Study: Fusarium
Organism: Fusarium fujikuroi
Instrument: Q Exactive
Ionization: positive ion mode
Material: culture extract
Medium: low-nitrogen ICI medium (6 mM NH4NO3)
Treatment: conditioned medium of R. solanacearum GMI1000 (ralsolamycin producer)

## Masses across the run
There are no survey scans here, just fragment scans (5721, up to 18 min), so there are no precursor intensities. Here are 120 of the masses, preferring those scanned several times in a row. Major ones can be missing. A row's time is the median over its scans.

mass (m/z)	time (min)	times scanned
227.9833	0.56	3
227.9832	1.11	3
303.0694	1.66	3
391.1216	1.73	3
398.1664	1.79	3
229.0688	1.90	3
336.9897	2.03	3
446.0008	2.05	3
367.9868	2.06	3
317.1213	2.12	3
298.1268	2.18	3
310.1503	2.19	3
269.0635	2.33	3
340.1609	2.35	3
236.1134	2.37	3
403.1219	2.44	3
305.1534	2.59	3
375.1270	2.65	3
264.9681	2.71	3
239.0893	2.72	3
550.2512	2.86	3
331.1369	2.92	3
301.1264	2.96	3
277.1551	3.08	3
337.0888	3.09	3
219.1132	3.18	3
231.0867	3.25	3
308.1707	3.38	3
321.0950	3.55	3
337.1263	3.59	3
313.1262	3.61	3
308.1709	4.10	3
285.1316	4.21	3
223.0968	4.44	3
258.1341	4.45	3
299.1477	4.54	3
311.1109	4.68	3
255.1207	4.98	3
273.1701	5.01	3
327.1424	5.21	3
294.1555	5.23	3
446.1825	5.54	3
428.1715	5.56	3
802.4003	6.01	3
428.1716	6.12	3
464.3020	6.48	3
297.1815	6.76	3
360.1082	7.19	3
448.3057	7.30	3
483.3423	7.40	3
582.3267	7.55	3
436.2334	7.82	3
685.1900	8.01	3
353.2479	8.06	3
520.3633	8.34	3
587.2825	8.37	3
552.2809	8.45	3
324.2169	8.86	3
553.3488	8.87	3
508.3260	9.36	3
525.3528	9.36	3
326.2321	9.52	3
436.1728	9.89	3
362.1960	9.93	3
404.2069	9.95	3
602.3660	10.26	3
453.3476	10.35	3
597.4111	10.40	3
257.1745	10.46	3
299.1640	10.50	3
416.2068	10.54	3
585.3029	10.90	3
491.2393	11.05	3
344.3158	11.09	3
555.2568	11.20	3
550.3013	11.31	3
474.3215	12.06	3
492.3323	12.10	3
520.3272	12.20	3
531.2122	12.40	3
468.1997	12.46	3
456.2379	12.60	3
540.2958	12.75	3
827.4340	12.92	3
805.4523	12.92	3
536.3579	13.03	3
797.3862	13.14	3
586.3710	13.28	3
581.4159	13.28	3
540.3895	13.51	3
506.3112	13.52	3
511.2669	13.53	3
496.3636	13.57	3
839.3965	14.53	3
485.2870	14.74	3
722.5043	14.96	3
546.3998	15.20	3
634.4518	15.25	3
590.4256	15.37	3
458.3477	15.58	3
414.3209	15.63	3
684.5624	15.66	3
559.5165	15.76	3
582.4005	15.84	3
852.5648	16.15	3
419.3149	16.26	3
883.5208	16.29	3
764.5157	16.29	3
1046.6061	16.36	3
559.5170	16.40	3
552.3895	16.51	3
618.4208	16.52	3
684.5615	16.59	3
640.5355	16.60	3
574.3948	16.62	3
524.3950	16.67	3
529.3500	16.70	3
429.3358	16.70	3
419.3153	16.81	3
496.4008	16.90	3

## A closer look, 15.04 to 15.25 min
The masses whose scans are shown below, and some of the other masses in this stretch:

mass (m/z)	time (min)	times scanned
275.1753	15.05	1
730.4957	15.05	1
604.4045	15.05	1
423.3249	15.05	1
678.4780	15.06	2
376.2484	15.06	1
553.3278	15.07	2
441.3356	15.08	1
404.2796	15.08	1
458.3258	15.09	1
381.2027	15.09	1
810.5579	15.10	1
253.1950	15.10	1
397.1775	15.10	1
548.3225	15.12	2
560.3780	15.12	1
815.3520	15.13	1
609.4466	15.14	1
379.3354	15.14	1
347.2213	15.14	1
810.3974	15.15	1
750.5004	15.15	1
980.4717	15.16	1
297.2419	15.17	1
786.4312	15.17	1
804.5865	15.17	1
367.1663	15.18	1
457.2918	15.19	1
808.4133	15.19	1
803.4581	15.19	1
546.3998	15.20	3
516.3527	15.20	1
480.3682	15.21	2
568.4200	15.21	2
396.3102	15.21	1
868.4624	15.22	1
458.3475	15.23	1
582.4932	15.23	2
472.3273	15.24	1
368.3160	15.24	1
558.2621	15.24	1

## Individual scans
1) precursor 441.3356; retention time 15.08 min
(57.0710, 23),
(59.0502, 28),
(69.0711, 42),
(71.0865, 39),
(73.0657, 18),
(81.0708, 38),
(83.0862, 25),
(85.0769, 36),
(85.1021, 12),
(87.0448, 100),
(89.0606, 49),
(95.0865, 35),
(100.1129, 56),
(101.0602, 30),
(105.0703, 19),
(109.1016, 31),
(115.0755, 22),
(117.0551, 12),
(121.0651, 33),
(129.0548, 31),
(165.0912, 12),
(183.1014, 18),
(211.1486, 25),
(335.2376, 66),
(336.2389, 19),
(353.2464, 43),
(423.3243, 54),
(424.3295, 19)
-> The ion is C29H45O3+.
Fragment ions: m/z 57.0710 C4H9+; m/z 59.0502 C3H7O+; m/z 71.0865 C5H11+; m/z 73.0657 C4H9O+; m/z 81.0708 C6H9+; m/z 83.0862 C6H11+; m/z 85.1021 C6H13+; m/z 87.0448 C4H7O2+; m/z 95.0865 C7H11+; m/z 101.0602 C5H9O2+; m/z 105.0703 C8H9+; m/z 109.1016 C8H13+; m/z 115.0755 C6H11O2+; m/z 117.0551 C5H9O3+; m/z 121.0651 C8H9O+; m/z 129.0548 C6H9O3+; m/z 165.0912 C10H13O2+; m/z 183.1014 C10H15O3+; m/z 211.1486 C16H19+

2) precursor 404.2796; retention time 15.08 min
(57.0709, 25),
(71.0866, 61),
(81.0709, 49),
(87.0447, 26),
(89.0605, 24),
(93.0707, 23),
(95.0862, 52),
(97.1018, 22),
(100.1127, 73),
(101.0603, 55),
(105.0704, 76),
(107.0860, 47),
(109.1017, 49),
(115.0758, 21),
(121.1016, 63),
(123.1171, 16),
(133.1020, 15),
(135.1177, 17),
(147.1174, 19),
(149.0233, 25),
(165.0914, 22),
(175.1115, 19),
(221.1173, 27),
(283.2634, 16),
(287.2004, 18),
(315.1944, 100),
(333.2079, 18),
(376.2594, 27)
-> The ion is C24H38NO4+.
Fragment ions: m/z 57.0709 C4H9+; m/z 71.0866 C5H11+; m/z 81.0709 C6H9+; m/z 87.0447 C4H7O2+; m/z 93.0707 C7H9+; m/z 95.0862 C7H11+; m/z 97.1018 C7H13+; m/z 101.0603 C5H9O2+; m/z 105.0704 C8H9+; m/z 107.0860 C8H11+; m/z 109.1017 C8H13+; m/z 115.0758 C6H11O2+; m/z 121.1016 C9H13+; m/z 123.1171 C9H15+; m/z 133.1020 C10H13+; m/z 135.1177 C10H15+; m/z 147.1174 C11H15+; m/z 149.0233 C8H5O3+; m/z 165.0914 C10H13O2+; m/z 175.1115 C12H15O+; m/z 221.1173 C13H17O3+ loss of C11H21NO; m/z 283.2634 C18H35O2+ loss of C6H3NO2; m/z 287.2004 C19H27O2+ loss of C5H11NO2; m/z 333.2079 C20H29O4+ loss of C4H9N

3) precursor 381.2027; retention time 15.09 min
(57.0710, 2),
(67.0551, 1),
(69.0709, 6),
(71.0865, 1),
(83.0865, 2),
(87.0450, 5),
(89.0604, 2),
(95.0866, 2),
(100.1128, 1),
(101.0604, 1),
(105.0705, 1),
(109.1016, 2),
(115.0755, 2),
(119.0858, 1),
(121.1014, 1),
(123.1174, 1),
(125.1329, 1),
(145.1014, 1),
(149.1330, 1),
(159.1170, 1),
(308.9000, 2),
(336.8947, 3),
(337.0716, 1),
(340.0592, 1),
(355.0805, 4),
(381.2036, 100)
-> Ion C22H30NaO4+, likely [M+Na]+ of C22H30O4; structure open.
Fragment ions: m/z 57.0710 C4H9+; m/z 67.0551 C5H7+; m/z 69.0709 C5H9+; m/z 71.0865 C5H11+; m/z 83.0865 C6H11+; m/z 87.0450 C4H7O2+; m/z 95.0866 C7H11+; m/z 101.0604 C5H9O2+; m/z 105.0705 C8H9+; m/z 109.1016 C8H13+; m/z 115.0755 C6H11O2+; m/z 119.0858 C9H11+; m/z 121.1014 C9H13+; m/z 123.1174 C9H15+; m/z 125.1329 C9H17+; m/z 145.1014 C11H13+; m/z 149.1330 C11H17+; m/z 159.1170 C12H15+; m/z 381.2036 C22H30NaO4+ precursor
Possible structures for C22H30O4 [M+Na]+ (probability): Canrenoic acid, CC12CCC(=O)C=C1C=CC1C2CCC2(C)C1CCC2(O)CCC(=O)O, p=0.12; delta(9)-Tetrahydrocannabinolic acid, CCCCCc1cc2c(c(O)c1C(=O)O)C1C=C(C)CCC1C(C)(C)O2, p=0.04; none of these, p=0.84

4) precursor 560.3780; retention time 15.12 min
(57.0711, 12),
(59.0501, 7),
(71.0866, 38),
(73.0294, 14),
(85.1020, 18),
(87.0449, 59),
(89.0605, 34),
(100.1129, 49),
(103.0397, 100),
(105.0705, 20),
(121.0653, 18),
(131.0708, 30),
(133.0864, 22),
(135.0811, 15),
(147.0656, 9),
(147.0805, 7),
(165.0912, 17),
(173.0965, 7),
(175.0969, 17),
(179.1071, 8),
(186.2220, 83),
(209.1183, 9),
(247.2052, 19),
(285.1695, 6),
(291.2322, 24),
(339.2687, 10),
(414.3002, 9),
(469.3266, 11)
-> The ion is C29H54NO9+.
Fragment ions: m/z 59.0501 C3H7O+; m/z 71.0866 C5H11+; m/z 73.0294 C3H5O2+; m/z 85.1020 C6H13+; m/z 87.0449 C4H7O2+; m/z 89.0605 C4H9O2+; m/z 103.0397 C4H7O3+; m/z 105.0705 C8H9+; m/z 121.0653 C8H9O+; m/z 131.0708 C6H11O3+; m/z 133.0864 C6H13O3+; m/z 135.0811 C9H11O+; m/z 147.0656 C6H11O4+; m/z 147.0805 C10H11O+; m/z 165.0912 C10H13O2+; m/z 173.0965 C12H13O+; m/z 175.0969 C8H15O4+; m/z 179.1071 C11H15O2+; m/z 186.2220 C12H28N+; m/z 209.1183 C12H17O3+; m/z 247.2052 C17H27O+; m/z 285.1695 C15H25O5+; m/z 291.2322 C19H31O2+; m/z 414.3002 C26H40NO3+

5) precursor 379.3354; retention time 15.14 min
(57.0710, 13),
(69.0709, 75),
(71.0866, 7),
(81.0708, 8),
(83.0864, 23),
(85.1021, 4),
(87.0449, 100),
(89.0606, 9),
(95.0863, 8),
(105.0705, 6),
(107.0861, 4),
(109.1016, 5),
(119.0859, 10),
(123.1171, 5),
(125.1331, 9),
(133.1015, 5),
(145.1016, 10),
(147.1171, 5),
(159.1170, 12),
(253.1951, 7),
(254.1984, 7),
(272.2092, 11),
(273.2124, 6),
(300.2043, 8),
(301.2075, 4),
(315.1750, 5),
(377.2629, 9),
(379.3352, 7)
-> Fragments with one fitting formula: 159.1170 C12H15+, 145.1016 C11H13+, 133.1015 C10H13+, 125.1331 C9H17+, 119.0859 C9H11+, 109.1016 C8H13+, 105.0705 C8H9+, 95.0863 C7H11+, 89.0606 C4H9O2+, 87.0449 C4H7O2+, 83.0864 C6H11+, 81.0708 C6H9+.

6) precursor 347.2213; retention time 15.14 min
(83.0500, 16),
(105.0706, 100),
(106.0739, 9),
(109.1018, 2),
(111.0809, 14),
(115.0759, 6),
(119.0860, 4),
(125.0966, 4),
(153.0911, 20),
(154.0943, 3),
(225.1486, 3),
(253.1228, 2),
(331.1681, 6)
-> Ion C21H31O4+, likely [M+H]+ of C21H30O4; structure open.
Fragment ions: m/z 83.0500 C5H7O+; m/z 105.0706 C8H9+; m/z 111.0809 C7H11O+; m/z 115.0759 C6H11O2+; m/z 125.0966 C8H13O+; m/z 153.0911 C9H13O2+ loss of C12H18O2

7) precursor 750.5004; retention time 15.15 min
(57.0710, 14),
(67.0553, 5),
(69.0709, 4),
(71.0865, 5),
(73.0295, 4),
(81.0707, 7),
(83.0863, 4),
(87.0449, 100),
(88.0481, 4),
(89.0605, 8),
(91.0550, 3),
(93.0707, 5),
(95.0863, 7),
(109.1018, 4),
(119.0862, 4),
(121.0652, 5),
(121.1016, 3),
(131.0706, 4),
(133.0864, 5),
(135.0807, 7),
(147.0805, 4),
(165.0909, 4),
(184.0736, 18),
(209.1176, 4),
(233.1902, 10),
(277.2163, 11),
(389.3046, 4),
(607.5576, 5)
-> Tentatively CCCCCCCCc1ccc(OCCOCCOCCOCCOCCOCCOCCOCCOCCOCCOCCOC(C)=O)cc1 or a related isomer (C38H68O13, [M+NH4]+).
Fragment ions: m/z 57.0710 C4H9+; m/z 67.0553 C5H7+; m/z 69.0709 C5H9+; m/z 71.0865 C5H11+; m/z 81.0707 C6H9+; m/z 87.0449 C4H7O2+; m/z 89.0605 C4H9O2+; m/z 93.0707 C7H9+; m/z 95.0863 C7H11+; m/z 121.0652 C8H9O+; m/z 133.0864 C6H13O3+; m/z 135.0807 C9H11O+; m/z 147.0805 C10H11O+; m/z 165.0909 C10H13O2+; m/z 209.1176 C12H17O3+; m/z 233.1902 C16H25O+; m/z 277.2163 C18H29O2+
Possible structures for C38H68O13 [M+NH4]+ (probability): CCCCCCCCc1ccc(OCCOCCOCCOCCOCCOCCOCCOCCOCCOCCOCCOC(C)=O)cc1, p=0.29; none of these, p=0.71

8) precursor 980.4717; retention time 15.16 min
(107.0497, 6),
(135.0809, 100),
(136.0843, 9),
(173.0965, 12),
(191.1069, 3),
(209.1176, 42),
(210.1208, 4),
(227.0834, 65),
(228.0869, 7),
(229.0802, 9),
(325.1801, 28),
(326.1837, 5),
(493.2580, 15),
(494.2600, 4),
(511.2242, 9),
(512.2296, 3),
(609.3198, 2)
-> Fragments with one fitting formula: 135.0809 C9H11O+, 107.0497 C7H7O+.

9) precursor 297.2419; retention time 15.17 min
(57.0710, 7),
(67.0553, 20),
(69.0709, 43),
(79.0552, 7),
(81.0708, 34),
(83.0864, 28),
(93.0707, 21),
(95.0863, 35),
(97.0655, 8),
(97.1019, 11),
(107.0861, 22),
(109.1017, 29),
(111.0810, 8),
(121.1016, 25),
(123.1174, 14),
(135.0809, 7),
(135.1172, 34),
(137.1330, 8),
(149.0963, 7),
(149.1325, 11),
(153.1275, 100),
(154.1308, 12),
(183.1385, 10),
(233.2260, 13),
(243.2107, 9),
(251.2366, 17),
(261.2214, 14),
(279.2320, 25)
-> Likely the lipid FA 18:2;O (C18H32O3, [M+H]+).
Fragment ions: m/z 57.0710 C4H9+; m/z 67.0553 C5H7+; m/z 69.0709 C5H9+; m/z 79.0552 C6H7+; m/z 81.0708 C6H9+; m/z 83.0864 C6H11+; m/z 93.0707 C7H9+; m/z 95.0863 C7H11+; m/z 97.0655 C6H9O+; m/z 97.1019 C7H13+; m/z 107.0861 C8H11+ loss of C10H22O3; m/z 109.1017 C8H13+ loss of C10H20O3; m/z 111.0810 C7H11O+ loss of C11H22O2; m/z 121.1016 C9H13+ loss of C9H20O3; m/z 123.1174 C9H15+ loss of C9H18O3; m/z 135.0809 C9H11O+; m/z 135.1172 C10H15+ loss of C8H18O3; m/z 137.1330 C10H17+ loss of C8H16O3; m/z 149.0963 C10H13O+; m/z 149.1325 C11H17+ loss of C7H16O3; m/z 153.1275 C10H17O+ loss of C8H16O2; m/z 183.1385 C11H19O2+ loss of C7H14O; m/z 233.2260 C17H29+ loss of CH2O2 + H2O; m/z 243.2107 C18H27+ loss of 3 H2O; m/z 251.2366 C17H31O+ loss of CH2O2; m/z 261.2214 C18H29O+ loss of 2 H2O; m/z 279.2320 C18H31O2+ loss of H2O

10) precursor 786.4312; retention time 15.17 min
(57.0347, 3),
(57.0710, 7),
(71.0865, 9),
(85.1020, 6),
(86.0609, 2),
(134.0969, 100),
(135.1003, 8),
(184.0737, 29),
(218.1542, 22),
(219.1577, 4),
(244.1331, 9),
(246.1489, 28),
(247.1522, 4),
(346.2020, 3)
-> Fragments with one fitting formula: 134.0969 C9H12N+, 85.1020 C6H13+.

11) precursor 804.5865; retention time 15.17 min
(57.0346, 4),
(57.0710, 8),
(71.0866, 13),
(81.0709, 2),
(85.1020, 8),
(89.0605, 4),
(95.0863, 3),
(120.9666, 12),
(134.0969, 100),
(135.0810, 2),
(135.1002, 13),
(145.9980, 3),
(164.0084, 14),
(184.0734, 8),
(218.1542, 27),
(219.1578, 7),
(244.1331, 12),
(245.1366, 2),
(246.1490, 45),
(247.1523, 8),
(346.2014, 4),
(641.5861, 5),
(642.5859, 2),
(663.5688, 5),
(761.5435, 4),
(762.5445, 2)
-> Likely the lipid PE O-40:4 (C45H84NO7P, [M+Na]+). This ion alone may not settle the call.
Fragment ions: m/z 71.0866 C5H11+; m/z 85.1020 C6H13+; m/z 134.0969 C9H12N+; m/z 164.0084 C2H8NNaO4P+; m/z 218.1542 C14H20NO+; m/z 244.1331 C15H18NO2+; m/z 246.1490 C15H20NO2+; m/z 663.5688 C43H76NaO3+ loss of C2H8NO4P

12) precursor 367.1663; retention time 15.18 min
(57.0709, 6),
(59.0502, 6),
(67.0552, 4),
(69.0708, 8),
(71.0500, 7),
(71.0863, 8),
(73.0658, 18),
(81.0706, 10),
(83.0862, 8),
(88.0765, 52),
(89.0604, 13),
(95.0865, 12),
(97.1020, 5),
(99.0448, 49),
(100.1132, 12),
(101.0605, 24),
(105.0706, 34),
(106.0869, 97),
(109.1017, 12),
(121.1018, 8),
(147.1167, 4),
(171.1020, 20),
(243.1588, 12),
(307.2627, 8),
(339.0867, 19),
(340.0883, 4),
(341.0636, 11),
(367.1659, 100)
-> Best ion formula, uncertain: C24H24NaO2+. This ion alone may not settle the call.

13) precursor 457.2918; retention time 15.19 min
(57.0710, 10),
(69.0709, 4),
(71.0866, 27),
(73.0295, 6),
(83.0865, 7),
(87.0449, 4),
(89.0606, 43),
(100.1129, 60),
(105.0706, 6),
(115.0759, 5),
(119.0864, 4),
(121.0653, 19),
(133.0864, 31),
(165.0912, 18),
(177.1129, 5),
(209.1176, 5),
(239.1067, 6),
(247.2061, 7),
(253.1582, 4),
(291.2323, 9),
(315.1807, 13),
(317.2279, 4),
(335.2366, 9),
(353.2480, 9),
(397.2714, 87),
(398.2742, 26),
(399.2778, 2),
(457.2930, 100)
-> Ion C26H42NaO5+, likely [M+Na]+ of C26H42O5; structure open.
Fragment ions: m/z 57.0710 C4H9+; m/z 69.0709 C5H9+; m/z 71.0866 C5H11+; m/z 73.0295 C3H5O2+; m/z 83.0865 C6H11+; m/z 87.0449 C4H7O2+; m/z 105.0706 C8H9+; m/z 115.0759 C6H11O2+; m/z 119.0864 C9H11+; m/z 121.0653 C8H9O+; m/z 165.0912 C10H13O2+; m/z 209.1176 C12H17O3+; m/z 239.1067 C16H15O2+; m/z 247.2061 C17H27O+; m/z 253.1582 C16H22NaO+; m/z 291.2323 C19H31O2+ loss of C7H11NaO3; m/z 317.2279 C24H29+; m/z 353.2480 C24H33O2+; m/z 397.2714 C24H38NaO3+ loss of C2H4O2; m/z 457.2930 C26H42NaO5+ precursor

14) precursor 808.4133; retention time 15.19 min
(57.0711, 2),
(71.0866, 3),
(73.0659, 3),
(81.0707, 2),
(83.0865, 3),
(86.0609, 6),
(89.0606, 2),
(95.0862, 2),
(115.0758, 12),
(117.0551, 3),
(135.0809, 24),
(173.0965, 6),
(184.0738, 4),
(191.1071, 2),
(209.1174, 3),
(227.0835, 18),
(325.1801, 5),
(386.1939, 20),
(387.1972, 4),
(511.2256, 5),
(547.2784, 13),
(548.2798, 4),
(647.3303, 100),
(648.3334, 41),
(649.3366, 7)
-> Fragments with one fitting formula: 135.0809 C9H11O+, 115.0758 C6H11O2+, 86.0609 C4H8NO+.

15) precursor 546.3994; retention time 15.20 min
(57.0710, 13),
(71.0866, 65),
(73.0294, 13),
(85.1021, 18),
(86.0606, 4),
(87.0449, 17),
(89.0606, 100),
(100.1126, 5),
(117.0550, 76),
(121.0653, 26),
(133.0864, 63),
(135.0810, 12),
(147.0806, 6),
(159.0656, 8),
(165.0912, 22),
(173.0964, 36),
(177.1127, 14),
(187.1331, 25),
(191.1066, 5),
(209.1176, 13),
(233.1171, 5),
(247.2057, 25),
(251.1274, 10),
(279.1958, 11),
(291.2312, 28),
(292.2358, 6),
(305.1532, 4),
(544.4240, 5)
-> Tentatively CCCCCCCCCc1ccc(OCCOCCOCCOCCOCCOCCOCCO)cc1 or a related isomer (C29H52O8, [M+NH4]+). Likely class: Phenol ethers.
Fragment ions: m/z 71.0866 C5H11+; m/z 73.0294 C3H5O2+; m/z 85.1021 C6H13+; m/z 87.0449 C4H7O2+; m/z 117.0550 C5H9O3+; m/z 121.0653 C8H9O+; m/z 135.0810 C9H11O+; m/z 147.0806 C10H11O+; m/z 159.0656 C7H11O4+; m/z 165.0912 C10H13O2+; m/z 173.0964 C12H13O+; m/z 187.1331 C10H19O3+; m/z 191.1066 C12H15O2+; m/z 209.1176 C12H17O3+; m/z 233.1171 C14H17O3+; m/z 247.2057 C17H27O+; m/z 251.1274 C14H19O4+; m/z 279.1958 C17H27O3+; m/z 291.2312 C19H31O2+
Possible structures for C29H52O8 [M+NH4]+ (probability): CCCCCCCCCc1ccc(OCCOCCOCCOCCOCCOCCOCCO)cc1, p=0.35; none of these, p=0.65

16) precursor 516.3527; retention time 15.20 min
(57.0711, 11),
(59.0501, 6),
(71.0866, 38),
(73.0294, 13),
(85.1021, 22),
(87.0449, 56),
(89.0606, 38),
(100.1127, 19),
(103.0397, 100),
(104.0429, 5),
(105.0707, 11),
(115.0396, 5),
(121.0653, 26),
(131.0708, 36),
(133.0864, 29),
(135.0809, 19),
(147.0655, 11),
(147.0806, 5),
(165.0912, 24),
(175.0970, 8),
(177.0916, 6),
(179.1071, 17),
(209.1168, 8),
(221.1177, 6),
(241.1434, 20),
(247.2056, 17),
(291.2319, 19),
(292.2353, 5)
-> Tentatively CCCCCCCCCc1ccc(OCCOCCOCCOCCOCCOCC(=O)O)cc1 or a related isomer (C27H46O8, [M+NH4]+).
Fragment ions: m/z 59.0501 C3H7O+; m/z 71.0866 C5H11+; m/z 73.0294 C3H5O2+; m/z 85.1021 C6H13+; m/z 87.0449 C4H7O2+; m/z 103.0397 C4H7O3+; m/z 105.0707 C8H9+; m/z 115.0396 C5H7O3+; m/z 121.0653 C8H9O+; m/z 131.0708 C6H11O3+; m/z 135.0809 C9H11O+; m/z 147.0655 C6H11O4+; m/z 147.0806 C10H11O+; m/z 165.0912 C10H13O2+; m/z 175.0970 C8H15O4+; m/z 177.0916 C11H13O2+; m/z 179.1071 C11H15O2+; m/z 209.1168 C12H17O3+; m/z 221.1177 C13H17O3+; m/z 241.1434 C13H21O4+; m/z 247.2056 C17H27O+; m/z 291.2319 C19H31O2+
Possible structures for C27H46O8 [M+NH4]+ (probability): CCCCCCCCCc1ccc(OCCOCCOCCOCCOCCOCC(=O)O)cc1, p=0.34; CCCCCCC(C)(C)c1ccc(OCCOCCOCCOCCOCCOCC(=O)O)cc1 (in silico), p=0.03; none of these, p=0.63

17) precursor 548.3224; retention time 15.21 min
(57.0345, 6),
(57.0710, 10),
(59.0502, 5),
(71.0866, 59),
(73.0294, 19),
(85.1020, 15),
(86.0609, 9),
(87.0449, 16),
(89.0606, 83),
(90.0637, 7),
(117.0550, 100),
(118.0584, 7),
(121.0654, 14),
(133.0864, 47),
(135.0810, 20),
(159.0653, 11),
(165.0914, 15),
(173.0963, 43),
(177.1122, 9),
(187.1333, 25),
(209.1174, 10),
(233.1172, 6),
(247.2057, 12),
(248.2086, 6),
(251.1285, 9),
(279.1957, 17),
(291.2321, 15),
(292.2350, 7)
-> Fragments with one fitting formula: 135.0810 C9H11O+, 133.0864 C6H13O3+, 121.0654 C8H9O+, 117.0550 C5H9O3+, 89.0606 C4H9O2+, 87.0449 C4H7O2+, 86.0609 C4H8NO+, 85.1020 C6H13+, 73.0294 C3H5O2+. Commonly read as 133.0864 (polyethylene glycol unit), 89.0606 (polyethylene glycol unit), though other structures fit.

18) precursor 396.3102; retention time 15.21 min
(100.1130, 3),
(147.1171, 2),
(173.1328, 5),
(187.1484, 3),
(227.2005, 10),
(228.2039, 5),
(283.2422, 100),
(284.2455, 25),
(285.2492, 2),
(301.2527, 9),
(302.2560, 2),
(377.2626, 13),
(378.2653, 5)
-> Ion C23H42NO4+, likely [M+NH4]+ of C23H38O4; structure open. Likely class: Steroids and steroid derivatives.
Fragment ions: m/z 173.1328 C13H17+; m/z 227.2005 C14H27O2+ loss of C9H15NO2; m/z 283.2422 C21H31+; m/z 301.2527 C21H33O+

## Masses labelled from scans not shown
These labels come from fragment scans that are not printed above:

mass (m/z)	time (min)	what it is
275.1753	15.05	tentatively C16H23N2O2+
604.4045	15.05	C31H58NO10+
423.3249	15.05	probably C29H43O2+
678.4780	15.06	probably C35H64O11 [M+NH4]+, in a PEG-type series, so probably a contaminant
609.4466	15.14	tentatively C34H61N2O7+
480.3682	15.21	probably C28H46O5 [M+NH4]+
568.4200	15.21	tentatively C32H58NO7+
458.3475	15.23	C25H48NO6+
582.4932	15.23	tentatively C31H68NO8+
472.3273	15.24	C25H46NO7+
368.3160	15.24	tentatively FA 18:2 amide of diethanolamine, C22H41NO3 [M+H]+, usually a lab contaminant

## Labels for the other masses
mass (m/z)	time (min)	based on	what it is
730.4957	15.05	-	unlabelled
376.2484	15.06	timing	probably [M+NH4]+ of the molecule that gives 381.2027 (C22H30O4)
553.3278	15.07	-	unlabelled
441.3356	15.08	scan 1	C29H45O3+
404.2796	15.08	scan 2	C24H38NO4+
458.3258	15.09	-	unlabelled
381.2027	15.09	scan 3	probably C22H30O4 [M+Na]+
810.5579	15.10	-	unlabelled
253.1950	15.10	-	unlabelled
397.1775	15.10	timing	probably [M+K]+ of the molecule that gives 381.2027 (C22H30O4)
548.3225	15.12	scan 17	unlabelled
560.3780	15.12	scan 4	C29H54NO9+
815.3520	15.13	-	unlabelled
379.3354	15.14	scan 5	unlabelled
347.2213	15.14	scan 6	probably C21H30O4 [M+H]+
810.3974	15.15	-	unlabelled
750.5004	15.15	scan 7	tentatively CCCCCCCCc1ccc(OCCOCCOCCOCCOCCOCCOCCOCCOCCOCCOCCOC(C)=O)cc1 or an isomer, C38H68O13 [M+NH4]+, usually a lab contaminant
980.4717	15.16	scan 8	unlabelled
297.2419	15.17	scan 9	likely FA 18:2;O, C18H32O3 [M+H]+
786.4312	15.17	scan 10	unlabelled
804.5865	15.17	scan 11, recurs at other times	likely PE O-40:4, C45H84NO7P [M+Na]+ (perhaps background, or a peak's tail)
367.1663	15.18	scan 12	tentatively C24H24NaO2+
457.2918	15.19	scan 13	probably C26H42O5 [M+Na]+
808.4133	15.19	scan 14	unlabelled
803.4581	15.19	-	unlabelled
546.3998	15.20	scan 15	tentatively CCCCCCCCCc1ccc(OCCOCCOCCOCCOCCOCCOCCO)cc1 or an isomer, C29H52O8 [M+NH4]+, usually a lab contaminant
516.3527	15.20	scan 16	tentatively CCCCCCCCCc1ccc(OCCOCCOCCOCCOCCOCC(=O)O)cc1 or an isomer, C27H46O8 [M+NH4]+, usually a lab contaminant
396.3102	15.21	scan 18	probably C23H38O4 [M+NH4]+
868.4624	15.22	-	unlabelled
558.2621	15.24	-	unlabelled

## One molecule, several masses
- At 15.09 min, 3 masses probably come from one molecule, C22H30O4: 381.2027 [M+Na]+, 376.2484 [M+NH4]+ and 397.1775 [M+K]+.